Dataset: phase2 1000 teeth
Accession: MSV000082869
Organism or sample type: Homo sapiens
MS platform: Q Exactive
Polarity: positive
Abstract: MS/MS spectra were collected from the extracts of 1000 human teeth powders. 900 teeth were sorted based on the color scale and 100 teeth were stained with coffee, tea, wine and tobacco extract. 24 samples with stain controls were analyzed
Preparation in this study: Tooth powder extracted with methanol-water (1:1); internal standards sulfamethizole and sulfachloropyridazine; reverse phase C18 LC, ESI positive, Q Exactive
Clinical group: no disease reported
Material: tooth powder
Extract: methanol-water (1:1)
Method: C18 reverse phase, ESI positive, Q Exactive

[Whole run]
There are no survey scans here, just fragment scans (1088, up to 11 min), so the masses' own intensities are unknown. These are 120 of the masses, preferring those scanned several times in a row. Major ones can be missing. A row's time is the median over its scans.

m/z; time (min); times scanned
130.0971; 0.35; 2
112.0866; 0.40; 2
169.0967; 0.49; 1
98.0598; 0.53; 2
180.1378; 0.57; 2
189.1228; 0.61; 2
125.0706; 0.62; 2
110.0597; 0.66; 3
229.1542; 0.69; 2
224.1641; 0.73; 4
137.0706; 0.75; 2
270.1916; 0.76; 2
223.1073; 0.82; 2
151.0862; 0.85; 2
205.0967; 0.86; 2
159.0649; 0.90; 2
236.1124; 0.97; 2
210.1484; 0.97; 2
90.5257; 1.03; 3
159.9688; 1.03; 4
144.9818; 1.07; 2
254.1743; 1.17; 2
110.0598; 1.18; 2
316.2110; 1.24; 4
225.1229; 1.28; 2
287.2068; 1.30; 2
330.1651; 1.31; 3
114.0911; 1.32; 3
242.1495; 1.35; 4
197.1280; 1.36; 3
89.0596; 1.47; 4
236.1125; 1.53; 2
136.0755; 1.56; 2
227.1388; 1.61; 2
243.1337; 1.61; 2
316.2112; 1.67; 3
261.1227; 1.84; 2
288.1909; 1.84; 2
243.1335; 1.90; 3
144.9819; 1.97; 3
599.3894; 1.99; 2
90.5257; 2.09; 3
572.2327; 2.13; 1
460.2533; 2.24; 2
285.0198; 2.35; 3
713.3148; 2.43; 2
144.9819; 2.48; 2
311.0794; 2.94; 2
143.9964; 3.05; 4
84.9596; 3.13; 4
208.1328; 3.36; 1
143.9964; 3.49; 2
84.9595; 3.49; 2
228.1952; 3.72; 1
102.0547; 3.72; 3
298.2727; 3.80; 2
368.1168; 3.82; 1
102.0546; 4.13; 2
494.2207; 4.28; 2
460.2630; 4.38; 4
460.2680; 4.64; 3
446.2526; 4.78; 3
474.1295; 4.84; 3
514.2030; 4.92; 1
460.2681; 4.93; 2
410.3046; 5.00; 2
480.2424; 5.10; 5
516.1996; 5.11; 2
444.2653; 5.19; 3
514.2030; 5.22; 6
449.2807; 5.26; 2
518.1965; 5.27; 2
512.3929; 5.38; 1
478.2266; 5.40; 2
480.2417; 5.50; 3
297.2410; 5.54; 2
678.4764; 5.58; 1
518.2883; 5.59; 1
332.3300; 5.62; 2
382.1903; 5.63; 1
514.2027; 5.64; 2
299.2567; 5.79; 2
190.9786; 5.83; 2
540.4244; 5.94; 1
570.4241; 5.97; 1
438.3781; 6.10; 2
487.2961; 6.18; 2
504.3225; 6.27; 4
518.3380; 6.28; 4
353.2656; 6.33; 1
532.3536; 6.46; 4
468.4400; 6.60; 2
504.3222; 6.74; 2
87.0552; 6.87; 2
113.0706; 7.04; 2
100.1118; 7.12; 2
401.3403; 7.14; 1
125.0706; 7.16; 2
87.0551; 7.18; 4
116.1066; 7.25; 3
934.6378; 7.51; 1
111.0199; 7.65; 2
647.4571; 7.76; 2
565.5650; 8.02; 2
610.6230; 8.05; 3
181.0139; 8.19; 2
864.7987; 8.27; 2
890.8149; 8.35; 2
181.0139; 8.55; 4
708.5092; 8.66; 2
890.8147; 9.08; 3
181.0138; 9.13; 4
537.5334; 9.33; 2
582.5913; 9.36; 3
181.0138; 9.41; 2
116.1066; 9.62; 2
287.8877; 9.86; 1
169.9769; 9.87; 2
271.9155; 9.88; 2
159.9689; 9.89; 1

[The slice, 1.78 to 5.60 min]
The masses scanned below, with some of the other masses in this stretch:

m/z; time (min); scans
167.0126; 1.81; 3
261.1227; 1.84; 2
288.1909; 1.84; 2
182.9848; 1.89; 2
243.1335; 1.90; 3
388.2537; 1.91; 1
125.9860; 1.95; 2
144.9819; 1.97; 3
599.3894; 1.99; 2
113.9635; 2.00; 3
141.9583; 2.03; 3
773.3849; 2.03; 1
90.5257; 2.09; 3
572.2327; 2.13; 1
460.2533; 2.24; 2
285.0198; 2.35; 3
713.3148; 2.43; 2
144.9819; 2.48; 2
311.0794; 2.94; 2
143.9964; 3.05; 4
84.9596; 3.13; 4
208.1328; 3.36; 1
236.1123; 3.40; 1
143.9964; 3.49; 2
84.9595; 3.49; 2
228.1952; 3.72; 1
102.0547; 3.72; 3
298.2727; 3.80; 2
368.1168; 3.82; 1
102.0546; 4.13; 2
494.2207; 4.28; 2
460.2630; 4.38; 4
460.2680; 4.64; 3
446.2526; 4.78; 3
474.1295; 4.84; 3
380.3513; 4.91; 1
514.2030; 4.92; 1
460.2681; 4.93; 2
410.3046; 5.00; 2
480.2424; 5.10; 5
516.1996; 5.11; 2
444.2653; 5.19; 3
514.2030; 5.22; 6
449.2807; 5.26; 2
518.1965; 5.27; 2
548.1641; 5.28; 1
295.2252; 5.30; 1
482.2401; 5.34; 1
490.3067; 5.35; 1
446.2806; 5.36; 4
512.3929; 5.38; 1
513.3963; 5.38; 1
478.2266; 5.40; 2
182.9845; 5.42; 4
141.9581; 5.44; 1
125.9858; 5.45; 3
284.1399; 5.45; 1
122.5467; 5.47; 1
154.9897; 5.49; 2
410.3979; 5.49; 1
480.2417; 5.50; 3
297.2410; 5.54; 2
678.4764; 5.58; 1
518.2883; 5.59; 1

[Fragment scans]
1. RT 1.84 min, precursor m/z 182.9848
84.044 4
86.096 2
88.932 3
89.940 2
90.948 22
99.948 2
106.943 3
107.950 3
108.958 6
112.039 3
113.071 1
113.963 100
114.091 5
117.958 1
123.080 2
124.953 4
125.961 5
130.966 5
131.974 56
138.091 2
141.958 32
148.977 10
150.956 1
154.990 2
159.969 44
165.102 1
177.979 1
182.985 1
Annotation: Reads as iron adduct ion (FeC5H7N2O2+). Confidence 0.91.

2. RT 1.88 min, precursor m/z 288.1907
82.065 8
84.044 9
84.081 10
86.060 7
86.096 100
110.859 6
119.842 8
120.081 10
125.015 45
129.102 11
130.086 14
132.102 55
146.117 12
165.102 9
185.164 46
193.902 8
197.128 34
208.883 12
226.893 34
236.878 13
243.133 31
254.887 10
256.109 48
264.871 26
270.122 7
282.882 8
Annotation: Tentative composition C13H26N3O4+. This scan alone may not settle the call. Confidence 0.69.
Peaks: 82.065 = C5H8N+ | 84.044 = C4H6NO+ | 84.081 = C5H10N+ | 86.060 = C4H8NO+ | 86.096 = C5H12N+ | 120.081 = C8H10N+ | 129.102 = C6H13N2O+ loss of C7H13NO3 | 130.086 = C6H12NO2+ loss of C7H14N2O2 | 132.102 = C6H14NO2+ loss of C7H12N2O2 | 146.117 = C7H16NO2+ loss of C6H10N2O2 | 185.164 = C10H21N2O+ loss of C3H5NO3 | 197.128 = C10H17N2O2+ loss of C3H9NO2 | 243.133 = C11H19N2O4+ loss of C2H7N
Ranked candidates for C13H25N3O4 [M+H]+: Gly-Val-Ile, CCC(C)C(NC(=O)C(NC(=O)CN)C(C)C)C(=O)O (12%) | CCC(C)C(NC(=O)C(CC(C)C)NC(N)=O)C(=O)O (5%) | Gly-Ile-Val, CCC(C)C(NC(=O)CN)C(=O)NC(C(=O)O)C(C)C (3%) | Val-Gly-Ile, CCC(C)C(NC(=O)CNC(=O)C(N)C(C)C)C(=O)O (3%) | something else (77%)

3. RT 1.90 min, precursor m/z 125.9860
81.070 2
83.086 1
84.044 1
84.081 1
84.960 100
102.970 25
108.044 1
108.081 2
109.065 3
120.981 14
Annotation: Reads as calcium adduct ion (CaC3H4NO2+). Confidence 0.65.

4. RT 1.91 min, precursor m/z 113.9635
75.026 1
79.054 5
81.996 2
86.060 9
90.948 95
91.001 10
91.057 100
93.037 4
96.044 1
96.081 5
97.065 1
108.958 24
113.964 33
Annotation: Unknown.

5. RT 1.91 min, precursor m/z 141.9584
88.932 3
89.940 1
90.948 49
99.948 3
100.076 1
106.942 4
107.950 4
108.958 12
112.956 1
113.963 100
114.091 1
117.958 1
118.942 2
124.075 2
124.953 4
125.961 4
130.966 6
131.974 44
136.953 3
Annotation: Likely inorganic or metal-containing ion. Confidence 0.80.

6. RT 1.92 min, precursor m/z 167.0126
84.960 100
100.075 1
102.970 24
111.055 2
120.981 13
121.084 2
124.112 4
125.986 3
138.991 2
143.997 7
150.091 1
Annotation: Likely inorganic or metal-containing ion. Confidence 0.80.

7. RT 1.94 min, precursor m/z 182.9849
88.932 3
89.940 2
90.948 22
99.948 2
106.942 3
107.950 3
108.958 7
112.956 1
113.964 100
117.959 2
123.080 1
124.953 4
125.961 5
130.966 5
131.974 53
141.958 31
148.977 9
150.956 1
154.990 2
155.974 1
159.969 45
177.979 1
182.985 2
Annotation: Reads as iron adduct ion (FeC5H7N2O2+). Confidence 0.91.

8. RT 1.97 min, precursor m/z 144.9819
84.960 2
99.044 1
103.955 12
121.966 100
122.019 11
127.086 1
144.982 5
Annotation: Likely inorganic or metal-containing ion. Confidence 0.80.

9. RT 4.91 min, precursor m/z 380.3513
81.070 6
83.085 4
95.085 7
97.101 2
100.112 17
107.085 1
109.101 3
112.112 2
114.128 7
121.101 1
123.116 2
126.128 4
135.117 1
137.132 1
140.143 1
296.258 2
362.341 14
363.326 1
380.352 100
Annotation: Likely formula C24H45NO2 ([M+H]+, ion C24H46NO2+). Confidence 0.82.
Peaks: 81.070 = C6H9+ | 83.085 = C6H11+ | 95.085 = C7H11+ | 97.101 = C7H13+ | 100.112 = C6H14N+ | 107.085 = C8H11+ | 109.101 = C8H13+ | 112.112 = C7H14N+ | 114.128 = C7H16N+ | 121.101 = C9H13+ | 123.116 = C9H15+ | 126.128 = C8H16N+ | 135.117 = C10H15+ | 140.143 = C9H18N+ | 296.258 = C18H34NO2+ loss of C6H12 | 362.341 = C24H44NO+ loss of H2O | 363.326 = C24H43O2+ loss of NH3 | 380.352 = precursor

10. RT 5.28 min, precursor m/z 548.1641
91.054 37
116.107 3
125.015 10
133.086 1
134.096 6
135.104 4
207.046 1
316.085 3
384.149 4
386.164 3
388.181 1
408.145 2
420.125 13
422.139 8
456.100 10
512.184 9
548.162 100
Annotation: By mass alone: 134.096 C9H12N+, 91.054 C7H7+. Possible markers: 91.054 (benzyl or tropylium).

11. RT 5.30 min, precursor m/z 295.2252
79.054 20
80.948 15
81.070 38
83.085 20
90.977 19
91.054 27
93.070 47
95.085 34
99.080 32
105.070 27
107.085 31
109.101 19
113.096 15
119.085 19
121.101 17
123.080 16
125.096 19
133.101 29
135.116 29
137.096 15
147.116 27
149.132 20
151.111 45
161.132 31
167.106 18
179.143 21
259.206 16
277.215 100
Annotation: Tentatively the lipid FA 18:3;O (C18H30O3, [M+H]+). Confidence 0.53.
Peaks: 79.054 = C6H7+ | 81.070 = C6H9+ | 83.085 = C6H11+ | 91.054 = C7H7+ | 93.070 = C7H9+ | 95.085 = C7H11+ | 99.080 = C6H11O+ loss of C12H20O2 | 105.070 = C8H9+ loss of C10H22O3 | 107.085 = C8H11+ loss of C10H20O3 | 109.101 = C8H13+ loss of C10H18O3 | 113.096 = C7H13O+ loss of C11H18O2 | 119.085 = C9H11+ loss of C9H20O3 | 121.101 = C9H13+ loss of C9H18O3 | 123.080 = C8H11O+ loss of C10H20O2 | 125.096 = C8H13O+ loss of C10H18O2 | 133.101 = C10H13+ loss of C8H18O3 | 135.116 = C10H15+ loss of C8H16O3 | 137.096 = C9H13O+ loss of C9H18O2 | 147.116 = C11H15+ loss of C7H16O3 | 149.132 = C11H17+ loss of C7H14O3 | 151.111 = C10H15O+ loss of C8H16O2 | 161.132 = C12H17+ loss of C6H14O3 | 167.106 = C10H15O2+ loss of C8H16O | 179.143 = C12H19O+ loss of C6H12O2 | 259.206 = C18H27O+ loss of 2 H2O | 277.215 = C18H29O2+ loss of H2O

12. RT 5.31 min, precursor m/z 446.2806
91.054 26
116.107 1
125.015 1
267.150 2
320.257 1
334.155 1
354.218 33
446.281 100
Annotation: [M]+ of C27H41ClNO2; best candidate, uncertain: Strepthonium A, CC(C)(C)CC(C)(C)c1ccc(OCCOCC[N+](C)(C)Cc2ccccc2)c(Cl)c1. Confidence 0.65. Class: Benzene and substituted derivatives.
Peaks: 91.054 = C7H7+ | 267.150 = C16H24ClO+ loss of C11H17NO | 354.218 = C20H33ClNO2+ loss of C7H8 | 446.281 = precursor
Ranked candidates for C27H41ClNO2 [M]+: Strepthonium A, CC(C)(C)CC(C)(C)c1ccc(OCCOCC[N+](C)(C)Cc2ccccc2)c(Cl)c1 (65%) | something else (35%)

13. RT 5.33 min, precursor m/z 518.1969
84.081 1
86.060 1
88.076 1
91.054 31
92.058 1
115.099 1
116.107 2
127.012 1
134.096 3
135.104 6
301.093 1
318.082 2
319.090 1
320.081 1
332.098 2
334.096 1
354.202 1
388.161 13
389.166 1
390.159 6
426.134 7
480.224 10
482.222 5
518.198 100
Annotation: Precursor loses HCl to 482.222. By mass alone: 134.096 C9H12N+, 91.054 C7H7+. Possible markers: 91.054 (benzyl or tropylium).

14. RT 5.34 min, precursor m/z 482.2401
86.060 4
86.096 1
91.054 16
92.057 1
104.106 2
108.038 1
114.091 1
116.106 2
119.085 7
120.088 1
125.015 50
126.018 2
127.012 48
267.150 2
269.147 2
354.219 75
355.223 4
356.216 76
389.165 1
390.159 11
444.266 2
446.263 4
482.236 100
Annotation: By mass alone: 119.085 C9H11+, 91.054 C7H7+, 86.060 C4H8NO+. Possible markers: 91.054 (benzyl or tropylium).

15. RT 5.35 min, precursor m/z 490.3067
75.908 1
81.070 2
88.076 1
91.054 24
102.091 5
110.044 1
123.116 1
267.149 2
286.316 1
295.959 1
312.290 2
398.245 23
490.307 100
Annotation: By mass alone: 123.116 C9H15+, 102.091 C5H12NO+, 91.054 C7H7+, 81.070 C6H9+. Possible markers: 91.054 (benzyl or tropylium). Ranked ion formulas (unconfirmed): C28H45NO4P+, score 0.30.

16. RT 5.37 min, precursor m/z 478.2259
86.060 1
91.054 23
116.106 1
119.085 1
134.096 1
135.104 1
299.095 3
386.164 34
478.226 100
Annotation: Tentative composition C34H28N3+. Confidence 0.52.
Peaks: 91.054 = C7H7+ | 386.164 = C27H20N3+ loss of C7H8 | 478.226 = precursor
Ranked candidates for C34H27N3 [M+H]+: Nc1c2c(nc3c1c(-c1ccccc1)c(-c1ccccc1)n3Cc1ccccc1)-c1ccccc1CC2 (10%) | something else (90%)

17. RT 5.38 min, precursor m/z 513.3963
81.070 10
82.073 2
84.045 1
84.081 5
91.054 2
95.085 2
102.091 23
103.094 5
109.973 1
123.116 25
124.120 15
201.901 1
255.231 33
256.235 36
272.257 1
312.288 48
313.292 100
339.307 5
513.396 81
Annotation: Tentative composition C29H54NO6+. The selected precursor is its M+1 isotope peak.

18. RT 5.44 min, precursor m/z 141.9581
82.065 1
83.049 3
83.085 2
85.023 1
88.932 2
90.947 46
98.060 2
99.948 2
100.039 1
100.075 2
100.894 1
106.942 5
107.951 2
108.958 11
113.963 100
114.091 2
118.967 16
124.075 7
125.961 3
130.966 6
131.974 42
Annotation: Likely inorganic or metal-containing ion. Confidence 0.80.

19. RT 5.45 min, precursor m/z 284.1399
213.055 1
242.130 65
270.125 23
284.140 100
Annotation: Tentative composition C15H23ClNO2+. Confidence 0.78.
Peaks: 242.130 = C13H21ClNO+ loss of C2H2O | 270.125 = C14H21ClNO2+ loss of CH2 | 284.140 = precursor

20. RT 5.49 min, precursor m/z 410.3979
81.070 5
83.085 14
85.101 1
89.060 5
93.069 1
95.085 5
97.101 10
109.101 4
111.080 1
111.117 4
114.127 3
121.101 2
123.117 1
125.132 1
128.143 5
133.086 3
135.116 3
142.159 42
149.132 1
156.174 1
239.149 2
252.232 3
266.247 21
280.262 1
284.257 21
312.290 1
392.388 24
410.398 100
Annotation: Likely formula C26H51NO2 ([M+H]+, ion C26H52NO2+). Confidence 0.84.
Peaks: 81.070 = C6H9+ | 83.085 = C6H11+ | 95.085 = C7H11+ | 97.101 = C7H13+ | 109.101 = C8H13+ | 111.117 = C8H15+ | 114.127 = C7H16N+ | 121.101 = C9H13+ | 128.143 = C8H18N+ | 135.116 = C10H15+ | 142.159 = C9H20N+ | 252.232 = C16H30NO+ loss of C10H22O | 266.247 = C17H32NO+ loss of C9H20O | 284.257 = C17H34NO2+ loss of C9H18 | 392.388 = C26H50NO+ loss of H2O | 410.398 = precursor

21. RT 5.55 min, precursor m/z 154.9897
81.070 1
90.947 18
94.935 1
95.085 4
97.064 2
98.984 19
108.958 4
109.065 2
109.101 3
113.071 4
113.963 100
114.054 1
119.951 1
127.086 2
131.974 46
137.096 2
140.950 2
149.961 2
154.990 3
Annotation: Likely inorganic or metal-containing ion. Confidence 0.80.

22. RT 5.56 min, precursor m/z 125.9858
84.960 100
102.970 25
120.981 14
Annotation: Reads as calcium adduct ion (CaC3H4NO2+). Confidence 0.65.

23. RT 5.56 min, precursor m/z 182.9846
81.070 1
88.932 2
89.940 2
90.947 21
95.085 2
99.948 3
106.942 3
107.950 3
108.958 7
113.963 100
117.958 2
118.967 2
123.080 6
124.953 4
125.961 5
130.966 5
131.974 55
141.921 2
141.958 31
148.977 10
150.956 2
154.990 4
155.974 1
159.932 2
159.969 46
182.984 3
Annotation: Likely inorganic or metal-containing ion. Confidence 0.80.

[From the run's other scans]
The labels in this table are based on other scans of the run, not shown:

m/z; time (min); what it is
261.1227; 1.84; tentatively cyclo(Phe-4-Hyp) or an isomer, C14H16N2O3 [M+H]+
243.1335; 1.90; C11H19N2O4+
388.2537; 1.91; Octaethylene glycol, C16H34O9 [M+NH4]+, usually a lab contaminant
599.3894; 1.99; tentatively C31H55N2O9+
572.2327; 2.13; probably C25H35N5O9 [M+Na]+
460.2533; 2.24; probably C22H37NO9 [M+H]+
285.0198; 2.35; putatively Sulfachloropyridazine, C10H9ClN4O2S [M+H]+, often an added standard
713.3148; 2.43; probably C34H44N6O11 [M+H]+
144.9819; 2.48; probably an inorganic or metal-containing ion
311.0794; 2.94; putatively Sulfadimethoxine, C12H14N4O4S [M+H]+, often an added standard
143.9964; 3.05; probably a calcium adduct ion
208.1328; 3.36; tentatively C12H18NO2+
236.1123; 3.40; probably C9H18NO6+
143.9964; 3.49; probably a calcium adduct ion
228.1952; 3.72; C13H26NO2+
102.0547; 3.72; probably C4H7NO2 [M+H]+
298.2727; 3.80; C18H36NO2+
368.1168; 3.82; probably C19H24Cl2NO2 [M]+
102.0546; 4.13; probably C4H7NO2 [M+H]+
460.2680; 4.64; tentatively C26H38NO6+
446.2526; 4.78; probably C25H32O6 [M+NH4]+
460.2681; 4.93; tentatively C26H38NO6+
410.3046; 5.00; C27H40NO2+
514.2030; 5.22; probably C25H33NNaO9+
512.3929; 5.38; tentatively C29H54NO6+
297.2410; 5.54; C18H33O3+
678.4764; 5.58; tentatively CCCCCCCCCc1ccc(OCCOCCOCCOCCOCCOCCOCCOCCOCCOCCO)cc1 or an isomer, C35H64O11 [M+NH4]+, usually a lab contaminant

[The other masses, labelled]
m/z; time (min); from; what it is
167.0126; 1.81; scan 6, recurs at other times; probably an inorganic or metal-containing ion (perhaps background, or a peak's tail)
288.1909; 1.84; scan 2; tentatively C13H26N3O4+
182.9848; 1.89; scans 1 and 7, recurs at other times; probably an iron adduct ion (perhaps background, or a peak's tail)
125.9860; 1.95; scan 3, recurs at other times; probably a calcium adduct ion (perhaps background, or a peak's tail)
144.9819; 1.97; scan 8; probably an inorganic or metal-containing ion
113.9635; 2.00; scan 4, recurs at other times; unknown (perhaps background, or a peak's tail)
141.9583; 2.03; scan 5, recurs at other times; probably an inorganic or metal-containing ion (perhaps background, or a peak's tail)
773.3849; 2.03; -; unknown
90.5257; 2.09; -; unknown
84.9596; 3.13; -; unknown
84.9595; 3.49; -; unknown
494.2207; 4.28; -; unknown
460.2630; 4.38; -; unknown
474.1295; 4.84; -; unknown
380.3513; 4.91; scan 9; probably C24H45NO2 [M+H]+
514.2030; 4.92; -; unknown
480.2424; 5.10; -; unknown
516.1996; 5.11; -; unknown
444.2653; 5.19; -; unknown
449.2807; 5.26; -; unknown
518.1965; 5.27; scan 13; unknown
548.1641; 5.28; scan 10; unknown
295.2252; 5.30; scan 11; tentatively FA 18:3;O, C18H30O3 [M+H]+
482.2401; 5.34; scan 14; unknown
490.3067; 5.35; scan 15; unknown
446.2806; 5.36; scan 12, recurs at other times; tentatively Strepthonium A, C27H41ClNO2 [M]+ (perhaps background, or a peak's tail)
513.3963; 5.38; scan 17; perhaps an isotope peak of C29H54NO6+
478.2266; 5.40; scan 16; tentatively C34H28N3+
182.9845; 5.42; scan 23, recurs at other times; probably an inorganic or metal-containing ion (perhaps background, or a peak's tail)
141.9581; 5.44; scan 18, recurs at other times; probably an inorganic or metal-containing ion (perhaps background, or a peak's tail)
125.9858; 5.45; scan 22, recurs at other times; probably a calcium adduct ion (perhaps background, or a peak's tail)
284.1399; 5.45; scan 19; tentatively C15H23ClNO2+
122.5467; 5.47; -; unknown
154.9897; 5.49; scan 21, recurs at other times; probably an inorganic or metal-containing ion (perhaps background, or a peak's tail)
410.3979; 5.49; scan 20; probably C26H51NO2 [M+H]+
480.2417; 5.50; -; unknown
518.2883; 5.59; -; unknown